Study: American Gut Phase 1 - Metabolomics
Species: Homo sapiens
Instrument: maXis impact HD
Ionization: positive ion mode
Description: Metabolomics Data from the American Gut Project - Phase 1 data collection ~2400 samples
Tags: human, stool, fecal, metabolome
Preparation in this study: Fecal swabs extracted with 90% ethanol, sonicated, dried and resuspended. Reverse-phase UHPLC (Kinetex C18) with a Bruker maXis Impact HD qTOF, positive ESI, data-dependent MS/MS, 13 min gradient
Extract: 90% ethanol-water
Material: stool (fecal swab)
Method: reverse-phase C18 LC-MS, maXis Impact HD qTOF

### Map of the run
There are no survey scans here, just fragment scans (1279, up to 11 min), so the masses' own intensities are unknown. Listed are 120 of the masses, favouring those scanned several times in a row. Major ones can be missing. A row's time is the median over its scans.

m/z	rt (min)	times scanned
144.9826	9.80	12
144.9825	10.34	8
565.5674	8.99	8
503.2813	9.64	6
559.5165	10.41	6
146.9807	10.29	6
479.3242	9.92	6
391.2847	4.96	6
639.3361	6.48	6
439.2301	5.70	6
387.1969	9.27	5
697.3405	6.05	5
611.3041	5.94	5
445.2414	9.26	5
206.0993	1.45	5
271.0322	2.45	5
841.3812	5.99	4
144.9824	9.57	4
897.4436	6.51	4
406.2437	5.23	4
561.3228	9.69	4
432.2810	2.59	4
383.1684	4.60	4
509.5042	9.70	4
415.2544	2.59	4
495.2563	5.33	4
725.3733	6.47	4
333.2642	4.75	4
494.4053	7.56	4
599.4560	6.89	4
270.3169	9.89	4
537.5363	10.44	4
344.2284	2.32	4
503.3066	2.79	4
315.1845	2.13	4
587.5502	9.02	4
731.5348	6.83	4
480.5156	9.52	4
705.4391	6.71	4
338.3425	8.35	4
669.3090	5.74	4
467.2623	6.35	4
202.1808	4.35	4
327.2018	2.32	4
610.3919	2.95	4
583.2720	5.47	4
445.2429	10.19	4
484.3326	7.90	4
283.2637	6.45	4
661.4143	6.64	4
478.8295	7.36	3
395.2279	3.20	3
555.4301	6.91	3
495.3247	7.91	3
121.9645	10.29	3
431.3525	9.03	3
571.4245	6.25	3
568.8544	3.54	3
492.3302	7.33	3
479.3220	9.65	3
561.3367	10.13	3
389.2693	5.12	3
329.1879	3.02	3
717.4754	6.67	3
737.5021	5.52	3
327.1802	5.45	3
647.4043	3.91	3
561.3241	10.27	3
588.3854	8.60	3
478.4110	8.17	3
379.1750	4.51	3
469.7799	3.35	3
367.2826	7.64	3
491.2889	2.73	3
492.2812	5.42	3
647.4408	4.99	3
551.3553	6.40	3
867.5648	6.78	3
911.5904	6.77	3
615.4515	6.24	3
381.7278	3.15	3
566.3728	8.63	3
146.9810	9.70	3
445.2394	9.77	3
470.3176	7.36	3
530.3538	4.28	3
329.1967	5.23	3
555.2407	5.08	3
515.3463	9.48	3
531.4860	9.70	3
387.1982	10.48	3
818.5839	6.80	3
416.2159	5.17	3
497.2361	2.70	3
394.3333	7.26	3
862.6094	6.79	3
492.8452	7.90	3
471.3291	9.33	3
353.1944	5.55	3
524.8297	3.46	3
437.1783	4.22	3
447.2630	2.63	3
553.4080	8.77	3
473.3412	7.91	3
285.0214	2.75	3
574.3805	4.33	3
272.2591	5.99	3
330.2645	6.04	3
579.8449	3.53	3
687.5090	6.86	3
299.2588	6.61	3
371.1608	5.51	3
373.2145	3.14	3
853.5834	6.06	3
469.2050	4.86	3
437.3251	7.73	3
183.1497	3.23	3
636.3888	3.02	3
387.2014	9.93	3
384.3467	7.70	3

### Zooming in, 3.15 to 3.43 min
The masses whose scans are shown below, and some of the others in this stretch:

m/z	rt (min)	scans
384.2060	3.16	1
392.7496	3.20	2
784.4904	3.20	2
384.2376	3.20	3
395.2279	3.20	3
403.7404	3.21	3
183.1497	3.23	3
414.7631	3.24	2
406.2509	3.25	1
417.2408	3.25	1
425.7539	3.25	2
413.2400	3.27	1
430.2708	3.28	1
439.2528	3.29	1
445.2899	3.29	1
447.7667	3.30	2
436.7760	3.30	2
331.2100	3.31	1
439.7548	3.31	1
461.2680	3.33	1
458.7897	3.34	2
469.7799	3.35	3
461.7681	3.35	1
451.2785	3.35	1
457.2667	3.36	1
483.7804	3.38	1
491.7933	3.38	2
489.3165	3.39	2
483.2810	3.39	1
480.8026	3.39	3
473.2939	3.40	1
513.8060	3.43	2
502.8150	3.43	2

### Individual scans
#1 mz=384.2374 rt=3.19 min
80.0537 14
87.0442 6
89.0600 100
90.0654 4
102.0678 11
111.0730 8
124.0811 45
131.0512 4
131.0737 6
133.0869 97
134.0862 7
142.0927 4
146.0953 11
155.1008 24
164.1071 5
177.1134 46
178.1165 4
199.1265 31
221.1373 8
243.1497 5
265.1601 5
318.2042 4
Ion formula probably C20H34NO6+. This scan alone may not settle the call.

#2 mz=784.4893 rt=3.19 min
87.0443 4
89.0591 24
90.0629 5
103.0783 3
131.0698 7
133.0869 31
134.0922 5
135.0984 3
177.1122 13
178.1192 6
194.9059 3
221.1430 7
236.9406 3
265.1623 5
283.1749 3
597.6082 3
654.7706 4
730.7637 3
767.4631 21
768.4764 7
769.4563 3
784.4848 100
Ion formula probably C34H74NO18+. This scan alone may not settle the call. (p = 0.74).
Peak formulas, by exact mass: 87.0443 C4H7O2+; 89.0591 C4H9O2+; 131.0698 C6H11O3+; 177.1122 C8H17O4+; 283.1749 C12H27O7+; 767.4631 C34H71O18+ loss of NH3; 784.4848 C34H74NO18+ (precursor)

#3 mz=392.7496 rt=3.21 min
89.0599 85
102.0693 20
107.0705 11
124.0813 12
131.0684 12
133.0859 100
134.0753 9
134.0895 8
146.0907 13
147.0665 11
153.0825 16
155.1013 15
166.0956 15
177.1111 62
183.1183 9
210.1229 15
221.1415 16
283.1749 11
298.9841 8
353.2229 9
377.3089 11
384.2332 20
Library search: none. No formula scored well. Low-mass fragments fit 133.0859 C6H13O3+, 107.0705 C4H11O3+, 89.0599 C4H9O2+. Possible markers: 133.0859 (polyethylene glycol unit), 89.0599 (polyethylene glycol unit).

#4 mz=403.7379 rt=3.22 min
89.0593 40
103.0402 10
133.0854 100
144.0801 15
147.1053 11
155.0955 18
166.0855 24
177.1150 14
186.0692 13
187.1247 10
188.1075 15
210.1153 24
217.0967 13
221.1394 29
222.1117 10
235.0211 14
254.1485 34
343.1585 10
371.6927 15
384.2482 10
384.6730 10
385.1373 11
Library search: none. No formula scored well. Low-mass fragments fit 144.0801 C10H10N+, 89.0593 C4H9O2+. Possible markers: 89.0593 (polyethylene glycol unit).

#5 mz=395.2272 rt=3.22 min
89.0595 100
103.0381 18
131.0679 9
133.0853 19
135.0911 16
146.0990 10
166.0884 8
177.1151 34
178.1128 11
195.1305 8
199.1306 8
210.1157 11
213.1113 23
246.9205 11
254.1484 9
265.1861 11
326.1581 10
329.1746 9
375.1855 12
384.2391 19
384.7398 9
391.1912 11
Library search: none. No formula scored well. Low-mass fragments fit 135.0911 C8H11N2+, 103.0381 C4H7O3+, 89.0595 C4H9O2+. Possible markers: 89.0595 (polyethylene glycol unit).

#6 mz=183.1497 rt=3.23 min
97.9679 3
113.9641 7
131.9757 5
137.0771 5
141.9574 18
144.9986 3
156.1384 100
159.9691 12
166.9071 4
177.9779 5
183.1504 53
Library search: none. No formula scored well. Mass differences fit HCN to 156.1384. Low-mass fragments fit 156.1384 C9H18NO+.

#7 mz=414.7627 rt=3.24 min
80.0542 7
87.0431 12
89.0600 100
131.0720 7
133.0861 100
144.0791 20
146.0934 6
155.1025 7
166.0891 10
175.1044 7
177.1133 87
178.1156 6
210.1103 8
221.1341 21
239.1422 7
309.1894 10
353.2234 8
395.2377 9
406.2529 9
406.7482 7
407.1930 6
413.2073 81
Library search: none. No formula scored well. Low-mass fragments fit 133.0861 C6H13O3+, 89.0600 C4H9O2+, 87.0431 C4H7O2+. Possible markers: 133.0861 (polyethylene glycol unit), 89.0600 (polyethylene glycol unit).

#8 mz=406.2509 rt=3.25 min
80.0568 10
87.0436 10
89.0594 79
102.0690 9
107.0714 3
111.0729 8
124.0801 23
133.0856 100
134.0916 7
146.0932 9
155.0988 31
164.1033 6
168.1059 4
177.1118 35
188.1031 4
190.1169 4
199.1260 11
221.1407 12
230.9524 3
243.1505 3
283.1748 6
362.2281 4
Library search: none. No formula scored well. Low-mass fragments fit 89.0594 C4H9O2+, 87.0436 C4H7O2+. Possible markers: 89.0594 (polyethylene glycol unit).

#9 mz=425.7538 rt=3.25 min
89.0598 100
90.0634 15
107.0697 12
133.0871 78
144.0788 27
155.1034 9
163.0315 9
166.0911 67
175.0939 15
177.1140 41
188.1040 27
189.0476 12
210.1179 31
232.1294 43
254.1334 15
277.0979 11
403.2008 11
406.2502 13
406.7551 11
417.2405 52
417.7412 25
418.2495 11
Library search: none. No formula scored well. Low-mass fragments fit 107.0697 C4H11O3+, 89.0598 C4H9O2+. Possible markers: 89.0598 (polyethylene glycol unit).

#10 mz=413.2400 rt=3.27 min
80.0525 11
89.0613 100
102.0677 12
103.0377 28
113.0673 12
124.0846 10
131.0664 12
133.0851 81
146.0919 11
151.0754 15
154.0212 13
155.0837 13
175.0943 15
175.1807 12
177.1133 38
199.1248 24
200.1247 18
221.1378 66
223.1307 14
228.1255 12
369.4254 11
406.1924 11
Ion formula probably C18H37O10+. This scan alone may not settle the call.

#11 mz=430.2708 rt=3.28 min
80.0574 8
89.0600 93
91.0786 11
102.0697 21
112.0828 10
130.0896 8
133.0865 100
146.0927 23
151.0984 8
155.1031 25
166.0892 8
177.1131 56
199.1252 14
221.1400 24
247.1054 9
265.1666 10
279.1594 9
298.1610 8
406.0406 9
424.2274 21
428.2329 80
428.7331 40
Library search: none. No formula scored well. Low-mass fragments fit 133.0865 C6H13O3+, 89.0600 C4H9O2+. Possible markers: 133.0865 (polyethylene glycol unit), 89.0600 (polyethylene glycol unit).

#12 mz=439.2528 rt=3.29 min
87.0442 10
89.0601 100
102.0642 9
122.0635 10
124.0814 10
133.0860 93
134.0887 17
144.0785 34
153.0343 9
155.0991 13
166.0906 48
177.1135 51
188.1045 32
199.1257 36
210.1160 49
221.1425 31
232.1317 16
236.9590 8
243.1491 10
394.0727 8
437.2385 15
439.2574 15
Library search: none. No formula scored well. Low-mass fragments fit 133.0860 C6H13O3+, 89.0601 C4H9O2+, 87.0442 C4H7O2+. Possible markers: 133.0860 (polyethylene glycol unit), 89.0601 (polyethylene glycol unit).

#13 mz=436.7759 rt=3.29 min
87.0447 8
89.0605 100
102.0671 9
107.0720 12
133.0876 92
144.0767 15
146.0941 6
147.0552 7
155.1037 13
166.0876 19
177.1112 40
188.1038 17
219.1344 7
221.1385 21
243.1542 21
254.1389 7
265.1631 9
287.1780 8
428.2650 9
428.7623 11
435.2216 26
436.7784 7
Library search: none. No formula scored well. Low-mass fragments fit 89.0605 C4H9O2+, 87.0447 C4H7O2+. Possible markers: 89.0605 (polyethylene glycol unit).

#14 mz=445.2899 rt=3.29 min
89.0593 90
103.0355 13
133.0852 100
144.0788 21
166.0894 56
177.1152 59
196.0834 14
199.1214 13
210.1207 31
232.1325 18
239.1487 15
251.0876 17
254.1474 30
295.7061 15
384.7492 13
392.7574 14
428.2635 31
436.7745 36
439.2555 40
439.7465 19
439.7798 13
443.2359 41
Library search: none. Tentative formulas, best first: C22H41N2O7+, score 0.29. Mass differences fit NH3 to 428.2635. Low-mass fragments fit 89.0593 C4H9O2+. Possible markers: 89.0593 (polyethylene glycol unit).

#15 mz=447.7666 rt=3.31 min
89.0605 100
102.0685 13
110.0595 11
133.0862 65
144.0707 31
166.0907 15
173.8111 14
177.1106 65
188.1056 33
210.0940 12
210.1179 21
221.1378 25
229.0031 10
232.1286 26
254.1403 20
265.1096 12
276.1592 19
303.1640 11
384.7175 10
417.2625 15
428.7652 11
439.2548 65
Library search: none. No formula scored well. Low-mass fragments fit 133.0862 C6H13O3+, 89.0605 C4H9O2+. Possible markers: 133.0862 (polyethylene glycol unit), 89.0605 (polyethylene glycol unit).

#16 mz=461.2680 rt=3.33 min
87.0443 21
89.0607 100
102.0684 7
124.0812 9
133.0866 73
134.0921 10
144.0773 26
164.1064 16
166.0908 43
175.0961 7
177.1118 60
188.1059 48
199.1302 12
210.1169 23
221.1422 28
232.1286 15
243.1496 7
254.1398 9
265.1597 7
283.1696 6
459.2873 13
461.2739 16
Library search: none. No formula scored well. Low-mass fragments fit 133.0866 C6H13O3+, 87.0443 C4H7O2+. Possible markers: 133.0866 (polyethylene glycol unit).

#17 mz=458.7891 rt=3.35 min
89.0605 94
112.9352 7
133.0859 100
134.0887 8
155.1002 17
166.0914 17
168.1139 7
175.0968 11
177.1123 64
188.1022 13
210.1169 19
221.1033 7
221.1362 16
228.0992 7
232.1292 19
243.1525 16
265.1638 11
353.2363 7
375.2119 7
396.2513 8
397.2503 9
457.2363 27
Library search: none. No formula scored well. Low-mass fragments fit 133.0859 C6H13O3+, 89.0605 C4H9O2+. Possible markers: 133.0859 (polyethylene glycol unit), 89.0605 (polyethylene glycol unit).

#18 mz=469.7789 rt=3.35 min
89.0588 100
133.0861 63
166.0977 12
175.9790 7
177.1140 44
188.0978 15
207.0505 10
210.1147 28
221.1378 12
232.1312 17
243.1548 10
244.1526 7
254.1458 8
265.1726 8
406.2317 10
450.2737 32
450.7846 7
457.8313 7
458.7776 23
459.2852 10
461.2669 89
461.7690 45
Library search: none. No formula scored well. Low-mass fragments fit 133.0861 C6H13O3+, 89.0588 C4H9O2+. Possible markers: 133.0861 (polyethylene glycol unit), 89.0588 (polyethylene glycol unit).

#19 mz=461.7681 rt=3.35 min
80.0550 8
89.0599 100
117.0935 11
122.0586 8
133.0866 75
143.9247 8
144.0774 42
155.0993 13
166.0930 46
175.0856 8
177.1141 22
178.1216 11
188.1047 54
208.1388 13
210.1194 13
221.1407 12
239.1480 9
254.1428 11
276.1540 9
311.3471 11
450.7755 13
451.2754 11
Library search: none. No formula scored well. Low-mass fragments fit 133.0866 C6H13O3+, 89.0599 C4H9O2+. Possible markers: 133.0866 (polyethylene glycol unit), 89.0599 (polyethylene glycol unit).

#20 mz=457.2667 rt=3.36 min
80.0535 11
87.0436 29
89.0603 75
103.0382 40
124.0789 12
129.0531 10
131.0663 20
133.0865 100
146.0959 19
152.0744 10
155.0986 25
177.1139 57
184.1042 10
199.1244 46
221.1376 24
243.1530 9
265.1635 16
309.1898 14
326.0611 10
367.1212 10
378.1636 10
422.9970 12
Ion formula probably C20H41O11+. This scan alone may not settle the call. (p = 0.87).
Peak formulas, by exact mass: 87.0436 C4H7O2+; 89.0603 C4H9O2+; 103.0382 C4H7O3+; 133.0865 C6H13O3+; 221.1376 C10H21O5+; 265.1635 C12H25O6+ loss of C8H16O5; 309.1898 C14H29O7+ loss of C6H12O4

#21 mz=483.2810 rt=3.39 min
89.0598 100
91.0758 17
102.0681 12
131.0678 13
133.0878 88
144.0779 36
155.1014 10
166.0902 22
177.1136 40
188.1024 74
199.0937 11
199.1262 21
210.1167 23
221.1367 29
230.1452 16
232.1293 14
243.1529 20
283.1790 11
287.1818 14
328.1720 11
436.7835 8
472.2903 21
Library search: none. No formula scored well. Low-mass fragments fit 91.0758 C4H11O2+, 89.0598 C4H9O2+. Possible markers: 89.0598 (polyethylene glycol unit).

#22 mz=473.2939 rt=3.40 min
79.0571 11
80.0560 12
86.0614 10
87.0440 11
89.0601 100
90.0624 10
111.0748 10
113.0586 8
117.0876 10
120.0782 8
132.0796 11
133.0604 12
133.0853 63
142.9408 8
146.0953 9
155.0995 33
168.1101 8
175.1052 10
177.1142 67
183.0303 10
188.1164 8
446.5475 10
Ion formula probably C21H45O11+. This scan alone may not settle the call.

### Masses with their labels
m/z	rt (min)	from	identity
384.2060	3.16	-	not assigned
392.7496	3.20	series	likely an ethoxylated polymer, in a series with steps of C2H4O
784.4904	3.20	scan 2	tentatively C34H74NO18+
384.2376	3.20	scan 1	tentatively C20H34NO6+
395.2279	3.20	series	likely an ethoxylated polymer, in a series with steps of C2H4O
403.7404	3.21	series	likely an ethoxylated polymer, in a series with steps of C2H4O
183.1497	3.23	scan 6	not assigned
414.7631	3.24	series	likely an ethoxylated polymer, in a series with steps of C2H4O
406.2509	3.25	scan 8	not assigned
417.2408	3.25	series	likely an ethoxylated polymer, in a series with steps of C2H4O
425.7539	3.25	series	likely an ethoxylated polymer, in a series with steps of C2H4O
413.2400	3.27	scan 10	tentatively C18H37O10+
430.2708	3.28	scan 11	not assigned
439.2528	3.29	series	likely an ethoxylated polymer, in a series with steps of C2H4O
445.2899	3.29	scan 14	not assigned
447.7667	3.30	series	likely an ethoxylated polymer, in a series with steps of C2H4O
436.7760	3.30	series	likely an ethoxylated polymer, in a series with steps of C2H4O
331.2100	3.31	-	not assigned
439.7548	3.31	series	likely an ethoxylated polymer, in a series with steps of C2H4O
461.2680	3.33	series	likely an ethoxylated polymer, in a series with steps of C2H4O
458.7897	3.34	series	likely an ethoxylated polymer, in a series with steps of C2H4O
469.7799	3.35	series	likely an ethoxylated polymer, in a series with steps of C2H4O
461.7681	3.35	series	likely an ethoxylated polymer, in a series with steps of C2H4O
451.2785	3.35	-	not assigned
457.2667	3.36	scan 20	tentatively C20H41O11+
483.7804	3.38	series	likely an ethoxylated polymer, in a series with steps of C2H4O
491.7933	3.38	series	likely an ethoxylated polymer, in a series with steps of C2H4O
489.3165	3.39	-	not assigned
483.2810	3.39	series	likely an ethoxylated polymer, in a series with steps of C2H4O
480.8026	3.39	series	likely an ethoxylated polymer, in a series with steps of C2H4O
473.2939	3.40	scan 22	tentatively C21H45O11+
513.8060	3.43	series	likely an ethoxylated polymer, in a series with steps of C2H4O
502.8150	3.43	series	likely an ethoxylated polymer, in a series with steps of C2H4O